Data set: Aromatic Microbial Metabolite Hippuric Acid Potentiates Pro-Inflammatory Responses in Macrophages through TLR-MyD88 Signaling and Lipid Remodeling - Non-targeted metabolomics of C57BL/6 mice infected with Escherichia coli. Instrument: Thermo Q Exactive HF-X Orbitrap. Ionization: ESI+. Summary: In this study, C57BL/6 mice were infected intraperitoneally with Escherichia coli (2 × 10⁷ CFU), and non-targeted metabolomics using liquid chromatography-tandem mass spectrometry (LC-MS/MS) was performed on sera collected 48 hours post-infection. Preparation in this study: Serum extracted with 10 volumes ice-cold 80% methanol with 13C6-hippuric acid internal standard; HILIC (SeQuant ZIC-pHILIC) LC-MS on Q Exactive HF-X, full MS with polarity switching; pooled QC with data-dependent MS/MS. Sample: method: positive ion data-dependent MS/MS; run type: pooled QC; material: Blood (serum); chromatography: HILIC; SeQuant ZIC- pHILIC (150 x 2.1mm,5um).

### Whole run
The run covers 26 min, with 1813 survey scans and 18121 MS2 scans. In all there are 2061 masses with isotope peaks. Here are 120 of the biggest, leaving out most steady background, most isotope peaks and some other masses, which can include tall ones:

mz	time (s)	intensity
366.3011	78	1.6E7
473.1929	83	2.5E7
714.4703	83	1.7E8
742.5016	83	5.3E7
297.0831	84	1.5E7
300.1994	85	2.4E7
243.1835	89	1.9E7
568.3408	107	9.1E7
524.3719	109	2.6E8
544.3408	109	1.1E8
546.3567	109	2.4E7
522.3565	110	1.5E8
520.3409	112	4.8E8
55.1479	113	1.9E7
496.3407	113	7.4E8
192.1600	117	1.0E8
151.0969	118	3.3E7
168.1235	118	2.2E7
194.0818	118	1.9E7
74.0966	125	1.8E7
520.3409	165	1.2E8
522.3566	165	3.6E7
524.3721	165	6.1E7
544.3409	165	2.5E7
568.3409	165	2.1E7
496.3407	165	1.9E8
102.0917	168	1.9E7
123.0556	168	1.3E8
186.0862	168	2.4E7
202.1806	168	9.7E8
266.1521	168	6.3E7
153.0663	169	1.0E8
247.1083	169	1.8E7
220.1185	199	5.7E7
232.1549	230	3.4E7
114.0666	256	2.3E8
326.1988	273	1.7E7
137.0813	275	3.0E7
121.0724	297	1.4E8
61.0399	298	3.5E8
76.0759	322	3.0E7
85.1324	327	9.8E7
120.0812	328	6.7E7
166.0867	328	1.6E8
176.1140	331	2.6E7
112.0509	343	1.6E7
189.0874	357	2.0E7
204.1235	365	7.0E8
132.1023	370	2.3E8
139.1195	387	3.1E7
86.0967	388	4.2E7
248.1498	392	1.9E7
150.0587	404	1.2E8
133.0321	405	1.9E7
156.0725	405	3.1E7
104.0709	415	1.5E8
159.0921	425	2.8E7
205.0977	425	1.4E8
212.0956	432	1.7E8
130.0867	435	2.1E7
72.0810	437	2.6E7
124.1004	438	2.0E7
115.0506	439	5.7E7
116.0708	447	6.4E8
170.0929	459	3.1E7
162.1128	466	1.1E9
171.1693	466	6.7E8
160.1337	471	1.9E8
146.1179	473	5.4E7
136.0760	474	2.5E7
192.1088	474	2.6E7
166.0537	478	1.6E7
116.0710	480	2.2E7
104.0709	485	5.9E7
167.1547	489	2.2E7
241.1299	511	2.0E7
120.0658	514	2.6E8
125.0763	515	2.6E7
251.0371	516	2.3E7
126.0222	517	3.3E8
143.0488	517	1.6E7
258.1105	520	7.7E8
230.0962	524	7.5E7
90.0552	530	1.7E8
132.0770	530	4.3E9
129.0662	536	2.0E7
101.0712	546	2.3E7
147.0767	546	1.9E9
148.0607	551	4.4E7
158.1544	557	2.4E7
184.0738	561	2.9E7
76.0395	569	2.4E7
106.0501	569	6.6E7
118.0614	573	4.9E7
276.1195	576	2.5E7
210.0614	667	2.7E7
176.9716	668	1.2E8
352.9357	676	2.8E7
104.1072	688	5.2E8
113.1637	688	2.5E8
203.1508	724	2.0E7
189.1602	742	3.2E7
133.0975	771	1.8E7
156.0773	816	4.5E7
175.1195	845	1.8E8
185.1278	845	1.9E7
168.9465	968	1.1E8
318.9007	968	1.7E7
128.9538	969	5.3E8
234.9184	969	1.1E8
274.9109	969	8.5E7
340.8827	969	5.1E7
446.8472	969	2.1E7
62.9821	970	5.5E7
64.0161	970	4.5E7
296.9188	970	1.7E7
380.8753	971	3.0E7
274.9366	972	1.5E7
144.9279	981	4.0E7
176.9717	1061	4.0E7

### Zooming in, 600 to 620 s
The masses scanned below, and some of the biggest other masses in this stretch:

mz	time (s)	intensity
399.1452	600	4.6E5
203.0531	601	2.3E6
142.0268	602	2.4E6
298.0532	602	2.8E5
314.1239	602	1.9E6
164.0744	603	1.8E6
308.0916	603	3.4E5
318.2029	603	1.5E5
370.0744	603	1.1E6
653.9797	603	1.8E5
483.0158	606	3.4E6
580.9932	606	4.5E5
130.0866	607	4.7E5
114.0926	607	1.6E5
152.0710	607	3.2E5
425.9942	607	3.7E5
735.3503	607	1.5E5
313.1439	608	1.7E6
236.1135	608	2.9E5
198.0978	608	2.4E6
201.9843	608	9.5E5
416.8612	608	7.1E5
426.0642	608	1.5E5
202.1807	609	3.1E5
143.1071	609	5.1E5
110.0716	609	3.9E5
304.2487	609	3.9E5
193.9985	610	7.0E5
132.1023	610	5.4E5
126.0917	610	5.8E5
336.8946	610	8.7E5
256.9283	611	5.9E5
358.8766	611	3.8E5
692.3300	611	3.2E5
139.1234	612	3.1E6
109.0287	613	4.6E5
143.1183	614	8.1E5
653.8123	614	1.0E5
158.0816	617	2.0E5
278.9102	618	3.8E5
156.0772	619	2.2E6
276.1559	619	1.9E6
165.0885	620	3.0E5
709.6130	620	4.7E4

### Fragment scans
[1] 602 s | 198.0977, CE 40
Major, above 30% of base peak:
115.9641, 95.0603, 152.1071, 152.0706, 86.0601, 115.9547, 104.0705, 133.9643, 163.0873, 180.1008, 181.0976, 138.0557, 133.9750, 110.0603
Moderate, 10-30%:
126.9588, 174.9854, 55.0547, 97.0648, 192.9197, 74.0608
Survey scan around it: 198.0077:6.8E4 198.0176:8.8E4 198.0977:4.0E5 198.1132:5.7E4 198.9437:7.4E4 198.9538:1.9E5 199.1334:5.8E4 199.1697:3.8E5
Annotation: Tentative composition C6H16NO6+. Another ion of the same compound would help confirm this. Much of the strong signal is not assigned to this ion.

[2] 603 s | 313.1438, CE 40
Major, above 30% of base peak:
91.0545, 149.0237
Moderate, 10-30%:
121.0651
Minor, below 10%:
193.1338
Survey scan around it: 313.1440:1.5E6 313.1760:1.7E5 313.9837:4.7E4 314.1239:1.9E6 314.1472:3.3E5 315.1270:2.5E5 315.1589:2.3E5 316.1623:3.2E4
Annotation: Likely Benzyl butyl phthalate, CCCCOC(=O)c1ccccc1C(=O)OCc1ccccc1 or a close isomer (C19H20O4, [M+H]+). Likely class: Benzene and substituted derivatives.
Peaks: m/z 149.0237 C8H5O3+ | m/z 121.0651 C8H9O+ | m/z 91.0545 C7H7+

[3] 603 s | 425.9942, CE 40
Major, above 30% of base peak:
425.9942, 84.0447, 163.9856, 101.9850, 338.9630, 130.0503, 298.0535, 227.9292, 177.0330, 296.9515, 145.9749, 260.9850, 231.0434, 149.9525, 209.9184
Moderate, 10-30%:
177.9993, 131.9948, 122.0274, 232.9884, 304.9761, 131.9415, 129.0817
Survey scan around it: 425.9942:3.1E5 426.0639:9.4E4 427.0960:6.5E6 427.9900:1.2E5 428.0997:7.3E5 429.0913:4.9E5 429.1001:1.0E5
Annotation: Reads as inorganic or metal-containing ion.

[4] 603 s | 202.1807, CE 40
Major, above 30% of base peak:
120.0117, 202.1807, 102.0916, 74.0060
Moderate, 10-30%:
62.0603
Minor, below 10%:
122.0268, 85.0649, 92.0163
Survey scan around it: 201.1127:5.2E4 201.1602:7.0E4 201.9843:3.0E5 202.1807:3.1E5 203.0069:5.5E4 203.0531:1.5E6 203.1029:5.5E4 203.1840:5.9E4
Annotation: Ion formula C11H24NO2+; adduct and structure open. The spectrum may be mixed.

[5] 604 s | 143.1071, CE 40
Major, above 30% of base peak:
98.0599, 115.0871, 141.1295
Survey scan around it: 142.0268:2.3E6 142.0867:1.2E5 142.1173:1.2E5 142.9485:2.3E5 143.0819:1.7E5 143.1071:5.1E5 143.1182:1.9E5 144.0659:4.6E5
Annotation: Likely formula C8H14O2 ([M+H]+, ion C8H15O2+). The spectrum may be mixed.

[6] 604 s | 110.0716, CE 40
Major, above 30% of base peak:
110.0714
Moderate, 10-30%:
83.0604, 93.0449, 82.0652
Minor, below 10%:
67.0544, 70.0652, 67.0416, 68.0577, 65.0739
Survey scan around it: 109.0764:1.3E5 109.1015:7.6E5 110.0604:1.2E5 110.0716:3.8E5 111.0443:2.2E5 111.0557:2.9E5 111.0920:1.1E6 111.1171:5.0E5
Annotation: Ion formula C5H8N3+; adduct and structure open.
Peaks: m/z 110.0714 C5H8N3+ precursor | m/z 93.0449 C5H5N2+ loss of NH3 | m/z 83.0604 C4H7N2+ loss of HCN | m/z 70.0652 C4H8N+ loss of CN2

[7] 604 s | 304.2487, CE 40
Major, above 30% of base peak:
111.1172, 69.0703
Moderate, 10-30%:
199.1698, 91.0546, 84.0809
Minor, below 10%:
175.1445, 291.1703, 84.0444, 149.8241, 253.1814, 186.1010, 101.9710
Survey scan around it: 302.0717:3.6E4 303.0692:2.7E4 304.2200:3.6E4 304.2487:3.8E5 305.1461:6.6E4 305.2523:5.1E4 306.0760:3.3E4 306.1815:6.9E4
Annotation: Likely 2,2,4-Trimethyl-1,3-pentadienol diisobutyrate, CC(C)C(=O)OCC(C)(C)C(OC(=O)C(C)C)C(C)C or a close isomer (C16H30O4, [M+NH4]+). Likely class: Carboxylic acids and derivatives.
Peaks: m/z 199.1698 C12H23O2+ | m/z 111.1172 C8H15+ | m/z 91.0546 C7H7+ | m/z 69.0703 C5H9+
Candidates for C16H30O4 [M+NH4]+, with the chance of each: 43% 2,2,4-Trimethyl-1,3-pentadienol diisobutyrate, CC(C)C(=O)OCC(C)(C)C(OC(=O)C(C)C)C(C)C | 57% none of these

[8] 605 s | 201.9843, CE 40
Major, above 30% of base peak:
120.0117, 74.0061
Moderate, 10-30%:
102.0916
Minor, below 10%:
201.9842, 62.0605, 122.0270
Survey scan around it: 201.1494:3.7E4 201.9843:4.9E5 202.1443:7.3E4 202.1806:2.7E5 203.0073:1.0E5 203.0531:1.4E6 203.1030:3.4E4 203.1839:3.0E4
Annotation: Formula C3H7NO5S2, ion [M+H]+. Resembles Cysteine-S-sulfate (NC(CSS(=O)(=O)O)C(=O)O) but not peak for peak; possibly an isomer. (Carboxylic acids and derivatives).
Peaks: m/z 201.9842 C3H8NO5S2+ precursor | m/z 122.0270 C3H8NO2S+ loss of SO3 | m/z 120.0117 C3H6NO2S+ loss of H2O3S | m/z 74.0061 C2H4NS+

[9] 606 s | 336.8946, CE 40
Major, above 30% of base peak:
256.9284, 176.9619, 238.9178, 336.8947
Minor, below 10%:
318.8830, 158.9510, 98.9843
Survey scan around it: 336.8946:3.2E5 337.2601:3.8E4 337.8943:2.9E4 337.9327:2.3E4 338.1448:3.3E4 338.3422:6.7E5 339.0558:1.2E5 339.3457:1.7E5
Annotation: Reads as inorganic or metal-containing ion.

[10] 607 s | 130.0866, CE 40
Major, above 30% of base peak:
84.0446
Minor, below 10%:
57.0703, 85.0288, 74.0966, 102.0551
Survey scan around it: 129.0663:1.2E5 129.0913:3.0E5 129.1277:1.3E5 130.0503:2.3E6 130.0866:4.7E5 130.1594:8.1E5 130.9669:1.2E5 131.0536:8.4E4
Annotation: Likely formula C6H11NO2 ([M+H]+, ion C6H12NO2+). Likely class: Carboxylic acids and derivatives. The spectrum may be mixed.
Peaks: m/z 102.0551 C4H8NO2+ loss of C2H4 | m/z 85.0288 C4H5O2+ loss of C2H7N | m/z 84.0446 C4H6NO+ loss of C2H6O | m/z 74.0966 C4H12N+ loss of C2O2 | m/z 57.0703 C4H9+ loss of C2H3NO2
Candidates for C6H11NO2 [M+H]+, with the chance of each: 38% Pipecolic acid, O=C(O)C1CCCCN1 | 62% none of these

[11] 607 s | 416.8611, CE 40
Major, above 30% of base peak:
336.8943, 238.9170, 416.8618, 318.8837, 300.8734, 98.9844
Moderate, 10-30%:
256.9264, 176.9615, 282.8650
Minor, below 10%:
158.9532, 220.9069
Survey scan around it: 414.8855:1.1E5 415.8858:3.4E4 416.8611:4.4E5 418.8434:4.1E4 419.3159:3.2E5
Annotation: Reads as inorganic or metal-containing ion.

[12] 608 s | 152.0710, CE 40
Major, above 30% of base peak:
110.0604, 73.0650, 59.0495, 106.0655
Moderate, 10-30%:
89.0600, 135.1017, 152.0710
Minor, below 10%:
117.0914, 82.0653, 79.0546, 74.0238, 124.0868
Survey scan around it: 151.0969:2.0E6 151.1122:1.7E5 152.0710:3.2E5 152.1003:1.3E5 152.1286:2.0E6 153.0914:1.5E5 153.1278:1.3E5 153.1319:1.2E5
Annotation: Likely formula C8H9NO2 ([M+H]+, ion C8H10NO2+). The spectrum may be mixed.
Peaks: m/z 152.0710 C8H10NO2+ precursor | m/z 110.0604 C6H8NO+ loss of C2H2O | m/z 106.0655 C7H8N+ loss of CH2O2 | m/z 82.0653 C5H8N+ loss of C3H2O2 | m/z 79.0546 C6H7+ loss of C2H3NO2 | m/z 74.0238 C2H4NO2+ loss of C6H6 | m/z 59.0495 C3H7O+ loss of C5H3NO
Candidates for C8H9NO2 [M+H]+, with the chance of each: 9% N-[hydroxy(phenyl)methyl]formamide, O=CNC(O)c1ccccc1 | 5% Mandelamide, NC(=O)C(O)c1ccccc1 | 86% none of these

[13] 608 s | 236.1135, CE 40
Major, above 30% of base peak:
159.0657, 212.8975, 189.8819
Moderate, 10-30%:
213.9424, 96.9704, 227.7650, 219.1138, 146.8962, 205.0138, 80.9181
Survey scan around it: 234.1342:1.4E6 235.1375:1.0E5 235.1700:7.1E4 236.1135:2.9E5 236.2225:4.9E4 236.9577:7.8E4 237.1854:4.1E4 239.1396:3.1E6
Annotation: [M+NH4]+ of C9H14O6; best candidate, uncertain: triacetin, CC(=O)OCC(COC(C)=O)OC(C)=O. Much of the strong signal is not assigned to this ion.

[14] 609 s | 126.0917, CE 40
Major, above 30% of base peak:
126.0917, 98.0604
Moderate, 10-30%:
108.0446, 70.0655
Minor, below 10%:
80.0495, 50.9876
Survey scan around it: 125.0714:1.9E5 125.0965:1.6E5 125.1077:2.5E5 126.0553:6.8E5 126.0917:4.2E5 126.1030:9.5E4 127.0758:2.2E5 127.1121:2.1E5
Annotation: Tentative composition C7H12NO+. The spectrum may be mixed.
Peaks: m/z 126.0917 C7H12NO+ precursor | m/z 98.0604 C5H8NO+ loss of C2H4 | m/z 80.0495 C5H6N+ loss of C2H6O | m/z 70.0655 C4H8N+ loss of C3H4O
Candidates for C7H13NO2 [M+H-H2O]+, with the chance of each: 46% 1-(3-hydroxypropyl)pyrrolidin-2-one, O=C1CCCN1CCCO | 54% none of these

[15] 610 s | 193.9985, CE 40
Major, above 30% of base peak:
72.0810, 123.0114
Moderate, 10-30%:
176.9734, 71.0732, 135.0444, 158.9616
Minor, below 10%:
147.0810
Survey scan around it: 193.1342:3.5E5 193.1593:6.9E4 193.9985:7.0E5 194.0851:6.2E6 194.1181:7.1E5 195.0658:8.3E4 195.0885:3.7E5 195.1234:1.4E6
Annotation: Likely formula CH6O6P2 ([M+NH4]+, ion CH10NO6P2+). The spectrum may be mixed.

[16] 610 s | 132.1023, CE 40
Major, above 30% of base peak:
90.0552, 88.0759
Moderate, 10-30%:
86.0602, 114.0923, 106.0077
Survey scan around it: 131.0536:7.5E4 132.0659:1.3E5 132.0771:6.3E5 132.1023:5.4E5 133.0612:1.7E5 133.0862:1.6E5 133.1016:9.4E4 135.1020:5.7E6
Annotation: Likely formula C6H13NO2 ([M+H]+, ion C6H14NO2+). The spectrum may be mixed.
Peaks: m/z 114.0923 C6H12NO+ loss of H2O | m/z 90.0552 C3H8NO2+ loss of C3H6 | m/z 88.0759 C4H10NO+ loss of C2H4O | m/z 86.0602 C4H8NO+ loss of C2H6O

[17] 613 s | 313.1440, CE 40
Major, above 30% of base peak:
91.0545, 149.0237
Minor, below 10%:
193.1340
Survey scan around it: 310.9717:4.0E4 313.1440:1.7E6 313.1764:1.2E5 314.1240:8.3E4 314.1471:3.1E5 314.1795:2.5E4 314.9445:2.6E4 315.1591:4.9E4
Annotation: Likely Benzyl butyl phthalate, CCCCOC(=O)c1ccccc1C(=O)OCc1ccccc1 or a close isomer (C19H20O4, [M+H]+).
Peaks: m/z 149.0237 C8H5O3+ | m/z 91.0545 C7H7+

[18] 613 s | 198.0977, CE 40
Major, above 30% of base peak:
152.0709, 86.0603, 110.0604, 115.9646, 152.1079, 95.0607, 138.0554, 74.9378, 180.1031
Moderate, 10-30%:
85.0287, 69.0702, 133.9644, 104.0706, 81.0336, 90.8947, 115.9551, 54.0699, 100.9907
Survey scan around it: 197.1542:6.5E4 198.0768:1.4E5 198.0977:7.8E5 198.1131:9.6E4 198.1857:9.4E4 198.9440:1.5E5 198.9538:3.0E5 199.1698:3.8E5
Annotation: Tentative composition C6H16NO6+. Another ion of the same compound would help confirm this.

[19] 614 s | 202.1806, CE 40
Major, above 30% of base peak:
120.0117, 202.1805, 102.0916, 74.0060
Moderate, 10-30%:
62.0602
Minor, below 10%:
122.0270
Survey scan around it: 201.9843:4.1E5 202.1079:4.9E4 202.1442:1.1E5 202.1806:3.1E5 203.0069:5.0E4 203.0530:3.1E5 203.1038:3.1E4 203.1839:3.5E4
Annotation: Ion formula C11H24NO2+; adduct and structure open. The spectrum may be mixed.

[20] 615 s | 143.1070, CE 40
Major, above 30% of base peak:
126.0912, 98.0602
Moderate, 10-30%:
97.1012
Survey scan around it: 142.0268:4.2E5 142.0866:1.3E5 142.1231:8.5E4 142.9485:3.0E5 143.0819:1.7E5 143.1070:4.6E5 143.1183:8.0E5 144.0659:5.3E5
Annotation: Ion formula C8H15O2+; adduct and structure open. The spectrum may be mixed.

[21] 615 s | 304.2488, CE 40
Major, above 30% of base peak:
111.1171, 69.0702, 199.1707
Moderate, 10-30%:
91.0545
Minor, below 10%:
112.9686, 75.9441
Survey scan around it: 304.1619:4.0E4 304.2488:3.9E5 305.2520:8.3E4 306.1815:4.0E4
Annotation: Likely 2,2,4-Trimethyl-1,3-pentadienol diisobutyrate, CC(C)C(=O)OCC(C)(C)C(OC(=O)C(C)C)C(C)C or a close isomer (C16H30O4, [M+NH4]+). Likely class: Carboxylic acids and derivatives.
Peaks: m/z 199.1707 C12H23O2+ | m/z 111.1171 C8H15+ | m/z 91.0545 C7H7+ | m/z 69.0702 C5H9+
Candidates for C16H30O4 [M+NH4]+, with the chance of each: 44% 2,2,4-Trimethyl-1,3-pentadienol diisobutyrate, CC(C)C(=O)OCC(C)(C)C(OC(=O)C(C)C)C(C)C | 56% none of these

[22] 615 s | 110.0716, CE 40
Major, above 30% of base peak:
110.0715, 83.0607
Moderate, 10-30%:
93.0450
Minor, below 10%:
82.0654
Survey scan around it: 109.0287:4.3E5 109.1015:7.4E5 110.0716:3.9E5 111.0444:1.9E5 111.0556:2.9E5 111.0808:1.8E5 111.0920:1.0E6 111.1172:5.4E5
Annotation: Likely formula C5H7N3 ([M+H]+, ion C5H8N3+).
Peaks: m/z 110.0715 C5H8N3+ precursor | m/z 93.0450 C5H5N2+ loss of NH3 | m/z 83.0607 C4H7N2+ loss of HCN

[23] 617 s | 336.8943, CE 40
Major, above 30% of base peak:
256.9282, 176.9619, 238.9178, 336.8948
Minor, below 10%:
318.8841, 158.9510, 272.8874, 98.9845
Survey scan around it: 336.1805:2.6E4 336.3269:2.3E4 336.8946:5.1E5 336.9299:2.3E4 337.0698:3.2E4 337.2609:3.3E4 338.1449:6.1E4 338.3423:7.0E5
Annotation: Reads as inorganic or metal-containing ion.

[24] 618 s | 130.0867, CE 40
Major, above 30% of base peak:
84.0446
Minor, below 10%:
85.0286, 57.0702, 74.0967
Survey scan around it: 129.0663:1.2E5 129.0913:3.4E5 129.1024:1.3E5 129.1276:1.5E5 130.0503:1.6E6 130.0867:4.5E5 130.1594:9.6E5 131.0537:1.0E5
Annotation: Likely formula C6H11NO2 ([M+H]+, ion C6H12NO2+). Likely class: Carboxylic acids and derivatives. The spectrum may be mixed.
Peaks: m/z 85.0286 C4H5O2+ loss of C2H7N | m/z 84.0446 C4H6NO+ loss of C2H6O | m/z 74.0967 C4H12N+ loss of C2O2 | m/z 57.0702 C4H9+ loss of C2H3NO2
Candidates for C6H11NO2 [M+H]+, with the chance of each: 38% Pipecolic acid, O=C(O)C1CCCCN1 | 62% none of these

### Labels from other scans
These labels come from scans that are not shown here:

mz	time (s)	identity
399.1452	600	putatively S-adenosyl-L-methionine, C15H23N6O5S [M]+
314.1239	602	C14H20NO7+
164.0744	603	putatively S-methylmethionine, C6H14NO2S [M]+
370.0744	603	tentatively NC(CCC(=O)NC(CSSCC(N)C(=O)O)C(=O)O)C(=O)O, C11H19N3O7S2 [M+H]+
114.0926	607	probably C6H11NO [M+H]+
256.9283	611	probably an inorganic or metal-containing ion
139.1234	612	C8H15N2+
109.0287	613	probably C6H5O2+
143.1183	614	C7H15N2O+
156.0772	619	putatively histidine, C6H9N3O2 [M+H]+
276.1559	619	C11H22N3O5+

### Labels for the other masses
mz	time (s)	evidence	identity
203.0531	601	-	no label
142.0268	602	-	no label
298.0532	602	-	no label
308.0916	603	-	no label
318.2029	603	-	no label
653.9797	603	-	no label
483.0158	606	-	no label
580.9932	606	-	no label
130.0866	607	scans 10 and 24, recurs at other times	probably C6H11NO2 [M+H]+ (the spectrum may be mixed) (perhaps background, or a peak's tail)
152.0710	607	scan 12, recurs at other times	probably C8H9NO2 [M+H]+ (the spectrum may be mixed) (perhaps background, or a peak's tail)
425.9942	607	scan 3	probably an inorganic or metal-containing ion
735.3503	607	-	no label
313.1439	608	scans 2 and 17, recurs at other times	likely Benzyl butyl phthalate or an isomer, C19H20O4 [M+H]+, usually a lab contaminant (perhaps background, or a peak's tail)
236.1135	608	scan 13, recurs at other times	tentatively triacetin, C9H14O6 [M+NH4]+ (the spectrum may be mixed) (perhaps background, or a peak's tail)
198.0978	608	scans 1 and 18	tentatively C6H16NO6+ (the spectrum may be mixed)
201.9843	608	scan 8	tentatively Cysteine-S-sulfate or an isomer, C3H7NO5S2 [M+H]+
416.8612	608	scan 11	probably an inorganic or metal-containing ion
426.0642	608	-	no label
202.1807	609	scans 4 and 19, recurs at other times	probably C11H24NO2+ (the spectrum may be mixed) (perhaps background, or a peak's tail)
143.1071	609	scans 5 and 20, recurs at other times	probably C8H14O2 [M+H]+ (the spectrum may be mixed) (perhaps background, or a peak's tail)
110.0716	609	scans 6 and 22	probably C5H7N3 [M+H]+
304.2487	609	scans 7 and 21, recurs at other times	likely 2,2,4-Trimethyl-1,3-pentadienol diisobutyrate or an isomer, C16H30O4 [M+NH4]+, usually a lab contaminant (perhaps background, or a peak's tail)
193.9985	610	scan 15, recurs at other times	probably CH6O6P2 [M+NH4]+ (the spectrum may be mixed) (perhaps background, or a peak's tail)
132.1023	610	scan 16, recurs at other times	probably C6H13NO2 [M+H]+ (the spectrum may be mixed) (perhaps background, or a peak's tail)
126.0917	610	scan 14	tentatively C7H12NO+ (the spectrum may be mixed)
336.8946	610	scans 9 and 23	probably an inorganic or metal-containing ion
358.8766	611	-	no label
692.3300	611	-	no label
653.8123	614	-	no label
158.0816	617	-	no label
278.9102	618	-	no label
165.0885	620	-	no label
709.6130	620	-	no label